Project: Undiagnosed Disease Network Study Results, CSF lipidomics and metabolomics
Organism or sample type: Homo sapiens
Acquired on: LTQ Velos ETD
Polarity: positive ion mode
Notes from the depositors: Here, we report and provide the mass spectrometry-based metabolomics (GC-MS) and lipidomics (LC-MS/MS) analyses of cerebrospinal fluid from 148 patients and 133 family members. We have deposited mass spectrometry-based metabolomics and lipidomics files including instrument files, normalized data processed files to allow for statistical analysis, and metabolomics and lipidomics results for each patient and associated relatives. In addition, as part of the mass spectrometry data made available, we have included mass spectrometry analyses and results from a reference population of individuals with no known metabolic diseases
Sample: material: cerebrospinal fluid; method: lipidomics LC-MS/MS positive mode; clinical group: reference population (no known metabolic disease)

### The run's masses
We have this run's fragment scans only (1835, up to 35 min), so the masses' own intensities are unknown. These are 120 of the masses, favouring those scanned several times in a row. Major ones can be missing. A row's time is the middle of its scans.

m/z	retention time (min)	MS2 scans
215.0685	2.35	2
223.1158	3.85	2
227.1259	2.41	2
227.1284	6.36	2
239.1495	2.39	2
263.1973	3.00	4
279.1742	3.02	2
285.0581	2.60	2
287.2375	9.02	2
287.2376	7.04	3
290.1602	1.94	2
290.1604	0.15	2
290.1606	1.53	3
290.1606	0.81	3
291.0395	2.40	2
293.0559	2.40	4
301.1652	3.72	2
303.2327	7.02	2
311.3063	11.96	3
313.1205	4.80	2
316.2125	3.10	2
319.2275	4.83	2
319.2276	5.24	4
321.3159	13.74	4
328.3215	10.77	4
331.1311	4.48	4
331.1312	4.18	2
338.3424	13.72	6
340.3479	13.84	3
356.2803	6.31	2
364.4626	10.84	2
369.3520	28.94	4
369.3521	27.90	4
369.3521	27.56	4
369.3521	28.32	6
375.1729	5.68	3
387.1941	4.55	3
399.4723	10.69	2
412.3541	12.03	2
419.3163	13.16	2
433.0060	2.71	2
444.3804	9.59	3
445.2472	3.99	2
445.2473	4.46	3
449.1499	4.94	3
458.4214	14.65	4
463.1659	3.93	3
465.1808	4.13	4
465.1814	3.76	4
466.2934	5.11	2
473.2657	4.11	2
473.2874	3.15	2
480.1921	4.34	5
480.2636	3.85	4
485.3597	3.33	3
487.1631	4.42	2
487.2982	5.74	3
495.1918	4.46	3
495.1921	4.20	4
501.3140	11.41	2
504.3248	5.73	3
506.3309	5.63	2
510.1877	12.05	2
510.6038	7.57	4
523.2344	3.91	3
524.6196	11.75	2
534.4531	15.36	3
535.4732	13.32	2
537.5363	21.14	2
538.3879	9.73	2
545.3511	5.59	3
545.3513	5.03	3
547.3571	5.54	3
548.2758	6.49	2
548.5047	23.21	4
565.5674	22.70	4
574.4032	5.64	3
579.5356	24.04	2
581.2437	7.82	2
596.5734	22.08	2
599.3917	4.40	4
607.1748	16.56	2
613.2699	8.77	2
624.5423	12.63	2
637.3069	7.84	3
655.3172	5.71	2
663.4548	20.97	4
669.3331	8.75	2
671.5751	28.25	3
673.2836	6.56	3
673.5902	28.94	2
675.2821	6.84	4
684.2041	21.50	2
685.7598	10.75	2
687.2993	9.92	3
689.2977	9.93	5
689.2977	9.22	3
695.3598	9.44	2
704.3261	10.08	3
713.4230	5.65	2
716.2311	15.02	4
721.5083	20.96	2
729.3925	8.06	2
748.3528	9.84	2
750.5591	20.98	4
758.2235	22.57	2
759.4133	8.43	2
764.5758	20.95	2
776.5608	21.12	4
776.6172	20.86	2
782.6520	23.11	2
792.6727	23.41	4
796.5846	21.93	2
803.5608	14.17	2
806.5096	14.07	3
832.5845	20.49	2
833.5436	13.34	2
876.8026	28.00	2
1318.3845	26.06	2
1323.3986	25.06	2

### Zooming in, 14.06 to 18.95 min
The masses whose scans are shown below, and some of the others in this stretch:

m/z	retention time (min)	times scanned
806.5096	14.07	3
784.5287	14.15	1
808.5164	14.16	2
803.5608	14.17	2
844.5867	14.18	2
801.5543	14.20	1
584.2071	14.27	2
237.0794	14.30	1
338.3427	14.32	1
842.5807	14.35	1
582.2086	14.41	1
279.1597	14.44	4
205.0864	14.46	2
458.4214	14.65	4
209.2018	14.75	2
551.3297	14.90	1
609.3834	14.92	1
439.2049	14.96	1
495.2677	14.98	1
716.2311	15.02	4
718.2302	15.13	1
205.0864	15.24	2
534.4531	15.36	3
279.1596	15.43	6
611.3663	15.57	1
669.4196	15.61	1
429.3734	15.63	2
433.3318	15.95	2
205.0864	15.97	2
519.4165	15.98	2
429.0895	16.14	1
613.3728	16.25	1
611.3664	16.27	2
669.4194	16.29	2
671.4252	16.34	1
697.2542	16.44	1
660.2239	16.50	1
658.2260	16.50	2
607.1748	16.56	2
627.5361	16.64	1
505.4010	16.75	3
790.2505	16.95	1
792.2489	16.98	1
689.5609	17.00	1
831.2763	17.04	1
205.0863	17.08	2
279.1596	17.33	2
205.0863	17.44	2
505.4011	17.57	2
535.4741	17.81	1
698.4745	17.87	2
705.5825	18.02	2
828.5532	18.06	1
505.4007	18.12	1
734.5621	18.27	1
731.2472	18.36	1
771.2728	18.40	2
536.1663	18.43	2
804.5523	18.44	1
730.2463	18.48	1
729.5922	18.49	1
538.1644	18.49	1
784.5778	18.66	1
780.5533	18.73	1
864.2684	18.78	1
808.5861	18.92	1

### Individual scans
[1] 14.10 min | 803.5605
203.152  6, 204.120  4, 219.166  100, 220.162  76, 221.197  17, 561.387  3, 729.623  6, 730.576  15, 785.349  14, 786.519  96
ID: Ion formula probably C48H73N4O6+. The selected precursor is its M+2 isotope peak.

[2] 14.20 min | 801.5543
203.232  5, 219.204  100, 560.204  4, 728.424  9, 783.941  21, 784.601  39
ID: Ion formula probably C48H73N4O6+. A better scan would help confirm this. Much of the strong signal is not assigned to this ion.

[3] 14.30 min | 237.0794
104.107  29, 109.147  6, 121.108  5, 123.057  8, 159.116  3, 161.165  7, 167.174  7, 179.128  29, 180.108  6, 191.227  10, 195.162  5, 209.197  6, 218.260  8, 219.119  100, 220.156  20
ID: No confident match or formula.

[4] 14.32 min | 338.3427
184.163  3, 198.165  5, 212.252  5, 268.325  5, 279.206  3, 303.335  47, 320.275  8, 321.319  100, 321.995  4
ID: Ion formula probably C22H44NO+.

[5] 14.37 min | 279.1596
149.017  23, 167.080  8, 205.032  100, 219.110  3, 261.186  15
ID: The ion is C16H23O4+. A better scan would help confirm this. Much of the strong signal is not assigned to this ion.

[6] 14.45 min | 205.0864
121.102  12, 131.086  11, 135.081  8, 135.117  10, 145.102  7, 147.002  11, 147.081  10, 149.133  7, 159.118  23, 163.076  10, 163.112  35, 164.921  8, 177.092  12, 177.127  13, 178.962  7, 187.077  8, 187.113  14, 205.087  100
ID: Ion formula probably C12H13O3+. A better scan would help confirm this.

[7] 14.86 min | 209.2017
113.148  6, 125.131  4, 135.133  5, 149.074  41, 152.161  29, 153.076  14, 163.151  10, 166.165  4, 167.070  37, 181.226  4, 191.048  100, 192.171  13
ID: Reads as siloxane background ion. A better scan would help confirm this.

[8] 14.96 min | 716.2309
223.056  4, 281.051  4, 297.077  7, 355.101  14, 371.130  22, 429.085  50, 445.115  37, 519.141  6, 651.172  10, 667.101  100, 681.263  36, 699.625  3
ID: Reads as siloxane background ion. A better scan would help confirm this.

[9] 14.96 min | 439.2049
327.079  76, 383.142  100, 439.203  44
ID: C26H32O4P+; most likely C26H31O4P as [M+H]+. No structure assigned.
Peak assignments:
- m/z 327.079 C18H16O4P+ (loss of C8H16)
- m/z 383.142 C22H24O4P+ (loss of C4H8)
- m/z 439.203 C26H32O4P+ precursor

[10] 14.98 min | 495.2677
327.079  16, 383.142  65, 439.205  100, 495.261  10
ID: [M+H]+ of C30H39O4P; best candidate, uncertain: tris(4-tert-butylphenyl) phosphate, CC(C)(C)c1ccc(OP(=O)(Oc2ccc(C(C)(C)C)cc2)Oc2ccc(C(C)(C)C)cc2)cc1. Likely class: Organic phosphoric acids and derivatives.
Ranked candidates for C30H39O4P [M+H]+:
- 0.53 tris(4-tert-butylphenyl) phosphate, CC(C)(C)c1ccc(OP(=O)(Oc2ccc(C(C)(C)C)cc2)Oc2ccc(C(C)(C)C)cc2)cc1
- 0.09 Tris(tert-butylphenyl) phosphate, CC(C)(C)c1ccccc1OP(=O)(Oc1ccccc1C(C)(C)C)Oc1ccccc1C(C)(C)C
- 0.06 tris[4-(2-methylpropyl)phenyl] phosphate, CC(C)Cc1ccc(OP(=O)(Oc2ccc(CC(C)C)cc2)Oc2ccc(CC(C)C)cc2)cc1
- 0.32 something else
Peak assignments:
- m/z 327.079 C18H16O4P+ (loss of C12H24)
- m/z 383.142 C22H24O4P+ (loss of C8H16)
- m/z 439.205 C26H32O4P+ (loss of C4H8)
- m/z 495.261 C30H40O4P+ precursor

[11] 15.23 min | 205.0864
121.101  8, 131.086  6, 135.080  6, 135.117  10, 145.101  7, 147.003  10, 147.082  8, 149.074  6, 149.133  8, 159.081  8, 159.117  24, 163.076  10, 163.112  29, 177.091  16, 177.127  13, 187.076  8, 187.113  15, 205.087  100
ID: Ion formula probably C12H13O3+. A better scan would help confirm this.

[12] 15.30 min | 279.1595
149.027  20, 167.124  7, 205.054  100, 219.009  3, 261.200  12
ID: The ion is C16H23O4+. A better scan would help confirm this. Much of the strong signal is not assigned to this ion.

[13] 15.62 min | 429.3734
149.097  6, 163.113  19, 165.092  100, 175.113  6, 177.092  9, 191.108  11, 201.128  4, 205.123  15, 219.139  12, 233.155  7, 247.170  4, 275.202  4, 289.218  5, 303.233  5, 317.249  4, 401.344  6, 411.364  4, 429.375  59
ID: The ion is C29H49O2+. Likely class: Prenol lipids.
Peak assignments:
- m/z 149.097 C10H13O+
- m/z 163.113 C11H15O+
- m/z 165.092 C10H13O2+
- m/z 175.113 C12H15O+
- m/z 177.092 C11H13O2+
- m/z 191.108 C12H15O2+
- m/z 205.123 C13H17O2+
- m/z 219.139 C14H19O2+
- m/z 233.155 C15H21O2+ (loss of C14H28)
- m/z 247.170 C16H23O2+ (loss of C13H26)
- m/z 275.202 C18H27O2+ (loss of C11H22)
- m/z 289.218 C19H29O2+ (loss of C10H20)
- m/z 303.233 C20H31O2+ (loss of C9H18)
- m/z 401.344 C27H45O2+ (loss of C2H4)
- m/z 411.364 C29H47O+ (loss of H2O)
- m/z 429.375 C29H49O2+ precursor

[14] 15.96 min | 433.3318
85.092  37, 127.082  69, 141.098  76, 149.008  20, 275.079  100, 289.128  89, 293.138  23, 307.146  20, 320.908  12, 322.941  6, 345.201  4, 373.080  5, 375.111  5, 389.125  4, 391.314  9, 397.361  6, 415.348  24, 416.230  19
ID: Ion formula probably C27H45O4+. A better scan would help confirm this. Much of the strong signal is not assigned to this ion.

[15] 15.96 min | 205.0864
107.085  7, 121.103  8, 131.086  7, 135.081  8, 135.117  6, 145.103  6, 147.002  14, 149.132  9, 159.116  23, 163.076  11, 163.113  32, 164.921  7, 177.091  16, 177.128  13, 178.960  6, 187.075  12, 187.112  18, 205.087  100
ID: Ion formula probably C12H13O3+. A better scan would help confirm this.

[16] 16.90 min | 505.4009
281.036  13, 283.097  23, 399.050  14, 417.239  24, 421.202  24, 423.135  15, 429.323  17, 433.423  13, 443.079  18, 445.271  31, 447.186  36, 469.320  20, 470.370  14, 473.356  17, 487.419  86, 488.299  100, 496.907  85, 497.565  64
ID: Ion formula probably C30H53N2O4+. A better scan would help confirm this.

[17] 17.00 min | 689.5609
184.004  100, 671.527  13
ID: Ion formula probably C38H78N2O6P+.

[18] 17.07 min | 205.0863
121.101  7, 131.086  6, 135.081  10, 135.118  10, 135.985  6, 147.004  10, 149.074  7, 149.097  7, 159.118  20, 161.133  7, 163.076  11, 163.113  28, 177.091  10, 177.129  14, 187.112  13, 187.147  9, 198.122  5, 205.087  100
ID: Ion formula probably C12H13O3+. A better scan would help confirm this.

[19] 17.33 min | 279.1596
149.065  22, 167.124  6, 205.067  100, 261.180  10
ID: The ion is C16H23O4+. A better scan would help confirm this. Much of the strong signal is not assigned to this ion.

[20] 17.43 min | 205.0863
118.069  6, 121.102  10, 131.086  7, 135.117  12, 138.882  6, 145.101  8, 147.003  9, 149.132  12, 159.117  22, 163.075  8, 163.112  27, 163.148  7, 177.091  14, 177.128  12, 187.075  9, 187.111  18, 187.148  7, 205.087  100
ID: Ion formula probably C12H13O3+. A better scan would help confirm this.

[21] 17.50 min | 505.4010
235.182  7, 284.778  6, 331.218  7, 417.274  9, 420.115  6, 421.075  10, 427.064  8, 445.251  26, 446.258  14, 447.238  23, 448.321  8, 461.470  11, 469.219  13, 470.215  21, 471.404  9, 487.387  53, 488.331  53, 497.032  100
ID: Ion formula probably C30H53N2O4+. A better scan would help confirm this.

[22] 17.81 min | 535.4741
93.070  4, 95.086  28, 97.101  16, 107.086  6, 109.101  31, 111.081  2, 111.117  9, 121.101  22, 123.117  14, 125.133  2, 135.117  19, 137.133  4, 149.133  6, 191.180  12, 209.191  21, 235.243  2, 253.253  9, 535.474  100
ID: Ion formula probably C34H63O4+.
Peak assignments:
- m/z 93.070 C7H9+
- m/z 95.086 C7H11+
- m/z 97.101 C7H13+
- m/z 107.086 C8H11+
- m/z 109.101 C8H13+
- m/z 111.081 C7H11O+
- m/z 111.117 C8H15+
- m/z 121.101 C9H13+
- m/z 123.117 C9H15+
- m/z 125.133 C9H17+
- m/z 135.117 C10H15+
- m/z 137.133 C10H17+
- m/z 149.133 C11H17+
- m/z 191.180 C14H23+
- m/z 209.191 C14H25O+
- m/z 235.243 C17H31+
- m/z 253.253 C17H33O+
- m/z 535.474 C34H63O4+ precursor

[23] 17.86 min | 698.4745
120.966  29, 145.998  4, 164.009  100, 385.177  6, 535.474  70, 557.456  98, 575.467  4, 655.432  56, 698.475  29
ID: C36H70NNaO8P+; most likely C36H70NO8P as [M+Na]+. No structure assigned.
Peak assignments:
- m/z 164.009 C2H8NNaO4P+
- m/z 385.177 C17H31NaO6P+
- m/z 557.456 C34H62NaO4+ (loss of C2H8NO4P)
- m/z 655.432 C34H65NaO8P+ (loss of C2H5N)
- m/z 698.475 C36H70NNaO8P+ precursor

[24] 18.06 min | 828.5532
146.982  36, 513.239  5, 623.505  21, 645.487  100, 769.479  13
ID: C46H80NNaO8P+; most likely C46H80NO8P as [M+Na]+. No structure assigned. Likely class: Glycerophospholipids.
Peak assignments:
- m/z 146.982 C2H5NaO4P+
- m/z 513.239 C27H39NaO6P+
- m/z 769.479 C43H71NaO8P+ (loss of C3H9N)

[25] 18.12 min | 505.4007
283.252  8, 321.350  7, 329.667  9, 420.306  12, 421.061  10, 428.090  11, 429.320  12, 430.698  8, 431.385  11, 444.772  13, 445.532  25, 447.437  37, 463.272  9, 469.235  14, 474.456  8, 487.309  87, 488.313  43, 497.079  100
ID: Ion formula probably C30H53N2O4+. A better scan would help confirm this.

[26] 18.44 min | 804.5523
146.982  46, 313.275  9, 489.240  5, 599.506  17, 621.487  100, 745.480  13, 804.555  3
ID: C44H80NNaO8P+; most likely C44H80NO8P as [M+Na]+. No structure assigned. Likely class: Glycerophospholipids.
Peak assignments:
- m/z 146.982 C2H5NaO4P+
- m/z 313.275 C19H37O3+
- m/z 489.240 C25H39NaO6P+
- m/z 745.480 C41H71NaO8P+ (loss of C3H9N)
- m/z 804.555 C44H80NNaO8P+ precursor

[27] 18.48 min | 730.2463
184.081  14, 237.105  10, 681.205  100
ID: Not annotated.

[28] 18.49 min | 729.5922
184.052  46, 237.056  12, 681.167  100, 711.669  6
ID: Ion formula probably C41H82N2O6P+. A better scan would help confirm this. Much of the strong signal is not assigned to this ion.

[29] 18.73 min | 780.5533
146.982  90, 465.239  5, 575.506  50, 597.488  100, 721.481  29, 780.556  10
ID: C42H80NNaO8P+; most likely C42H80NO8P as [M+Na]+. No structure assigned. Likely class: Glycerophospholipids.
Peak assignments:
- m/z 146.982 C2H5NaO4P+
- m/z 465.239 C23H39NaO6P+
- m/z 721.481 C39H71NaO8P+ (loss of C3H9N)
- m/z 780.556 C42H80NNaO8P+ precursor

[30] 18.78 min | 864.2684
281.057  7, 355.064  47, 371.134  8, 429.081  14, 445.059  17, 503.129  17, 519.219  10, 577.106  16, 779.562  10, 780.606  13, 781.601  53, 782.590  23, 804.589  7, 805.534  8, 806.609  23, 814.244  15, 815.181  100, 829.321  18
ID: Reads as siloxane background ion. A better scan would help confirm this.

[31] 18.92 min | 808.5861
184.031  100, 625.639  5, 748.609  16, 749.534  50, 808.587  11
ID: A weak lead: PC 38:5, C46H82NO8P, [M+H]+. A better scan would help confirm this.

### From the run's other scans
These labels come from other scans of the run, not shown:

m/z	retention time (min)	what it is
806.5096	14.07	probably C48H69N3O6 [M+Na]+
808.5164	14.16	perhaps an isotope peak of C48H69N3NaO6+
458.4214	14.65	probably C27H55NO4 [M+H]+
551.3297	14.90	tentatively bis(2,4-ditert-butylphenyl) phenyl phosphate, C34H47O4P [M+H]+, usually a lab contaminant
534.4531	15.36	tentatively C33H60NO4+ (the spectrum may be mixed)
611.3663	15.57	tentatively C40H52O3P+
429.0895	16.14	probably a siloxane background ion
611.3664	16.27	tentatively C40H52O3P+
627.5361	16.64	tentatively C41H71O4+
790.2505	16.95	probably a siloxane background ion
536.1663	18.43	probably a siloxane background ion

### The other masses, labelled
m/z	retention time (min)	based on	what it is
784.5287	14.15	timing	probably [M+H]+ of the molecule that gives 806.5096 (C48H69N3O6)
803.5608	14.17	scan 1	perhaps an isotope peak of C48H73N4O6+
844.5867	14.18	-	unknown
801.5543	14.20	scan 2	tentatively C48H73N4O6+ (the spectrum may be mixed)
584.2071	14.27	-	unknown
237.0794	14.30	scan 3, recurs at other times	unknown (perhaps background, or a peak's tail)
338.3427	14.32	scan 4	tentatively C22H44NO+
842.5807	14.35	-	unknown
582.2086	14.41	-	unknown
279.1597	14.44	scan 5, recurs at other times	probably C16H23O4+ (the spectrum may be mixed) (perhaps background, or a peak's tail)
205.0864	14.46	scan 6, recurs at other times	tentatively C12H13O3+ (perhaps background, or a peak's tail)
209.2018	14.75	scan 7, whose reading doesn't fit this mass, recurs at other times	unknown (perhaps background, or a peak's tail)
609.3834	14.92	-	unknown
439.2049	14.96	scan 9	probably C26H31O4P [M+H]+
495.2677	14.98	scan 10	tentatively tris(4-tert-butylphenyl) phosphate, C30H39O4P [M+H]+, usually a lab contaminant
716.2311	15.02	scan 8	probably a siloxane background ion
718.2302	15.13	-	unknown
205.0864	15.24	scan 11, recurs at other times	tentatively C12H13O3+ (perhaps background, or a peak's tail)
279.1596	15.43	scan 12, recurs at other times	probably C16H23O4+ (the spectrum may be mixed) (perhaps background, or a peak's tail)
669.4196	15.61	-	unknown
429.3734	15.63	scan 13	C29H49O2+
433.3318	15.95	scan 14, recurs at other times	tentatively C27H45O4+ (the spectrum may be mixed) (perhaps background, or a peak's tail)
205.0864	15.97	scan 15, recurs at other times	tentatively C12H13O3+ (perhaps background, or a peak's tail)
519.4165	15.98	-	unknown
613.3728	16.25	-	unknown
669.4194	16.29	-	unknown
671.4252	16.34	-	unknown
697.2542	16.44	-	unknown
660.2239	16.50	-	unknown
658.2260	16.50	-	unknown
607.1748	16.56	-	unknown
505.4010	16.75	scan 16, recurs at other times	tentatively C30H53N2O4+ (perhaps background, or a peak's tail)
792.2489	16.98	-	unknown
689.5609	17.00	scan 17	tentatively C38H78N2O6P+
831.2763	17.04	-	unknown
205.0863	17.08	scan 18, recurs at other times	tentatively C12H13O3+ (perhaps background, or a peak's tail)
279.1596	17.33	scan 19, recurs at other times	probably C16H23O4+ (the spectrum may be mixed) (perhaps background, or a peak's tail)
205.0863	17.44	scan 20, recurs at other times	tentatively C12H13O3+ (perhaps background, or a peak's tail)
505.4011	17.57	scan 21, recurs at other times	tentatively C30H53N2O4+ (perhaps background, or a peak's tail)
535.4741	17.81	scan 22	tentatively C34H63O4+
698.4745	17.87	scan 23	probably C36H70NO8P [M+Na]+
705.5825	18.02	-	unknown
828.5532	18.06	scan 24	probably C46H80NO8P [M+Na]+
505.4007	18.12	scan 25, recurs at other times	tentatively C30H53N2O4+ (perhaps background, or a peak's tail)
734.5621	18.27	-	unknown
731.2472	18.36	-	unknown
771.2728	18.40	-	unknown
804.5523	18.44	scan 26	probably C44H80NO8P [M+Na]+
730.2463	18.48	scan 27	unknown
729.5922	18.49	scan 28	tentatively C41H82N2O6P+ (the spectrum may be mixed)
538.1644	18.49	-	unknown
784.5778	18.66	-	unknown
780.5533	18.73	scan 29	probably C42H80NO8P [M+Na]+
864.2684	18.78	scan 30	probably a siloxane background ion
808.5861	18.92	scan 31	tentatively PC 38:5, C46H82NO8P [M+H]+

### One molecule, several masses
- At 14.07 min, 2 masses probably come from one molecule, C48H69N3O6: 806.5096 [M+Na]+ and 784.5287 [M+H]+.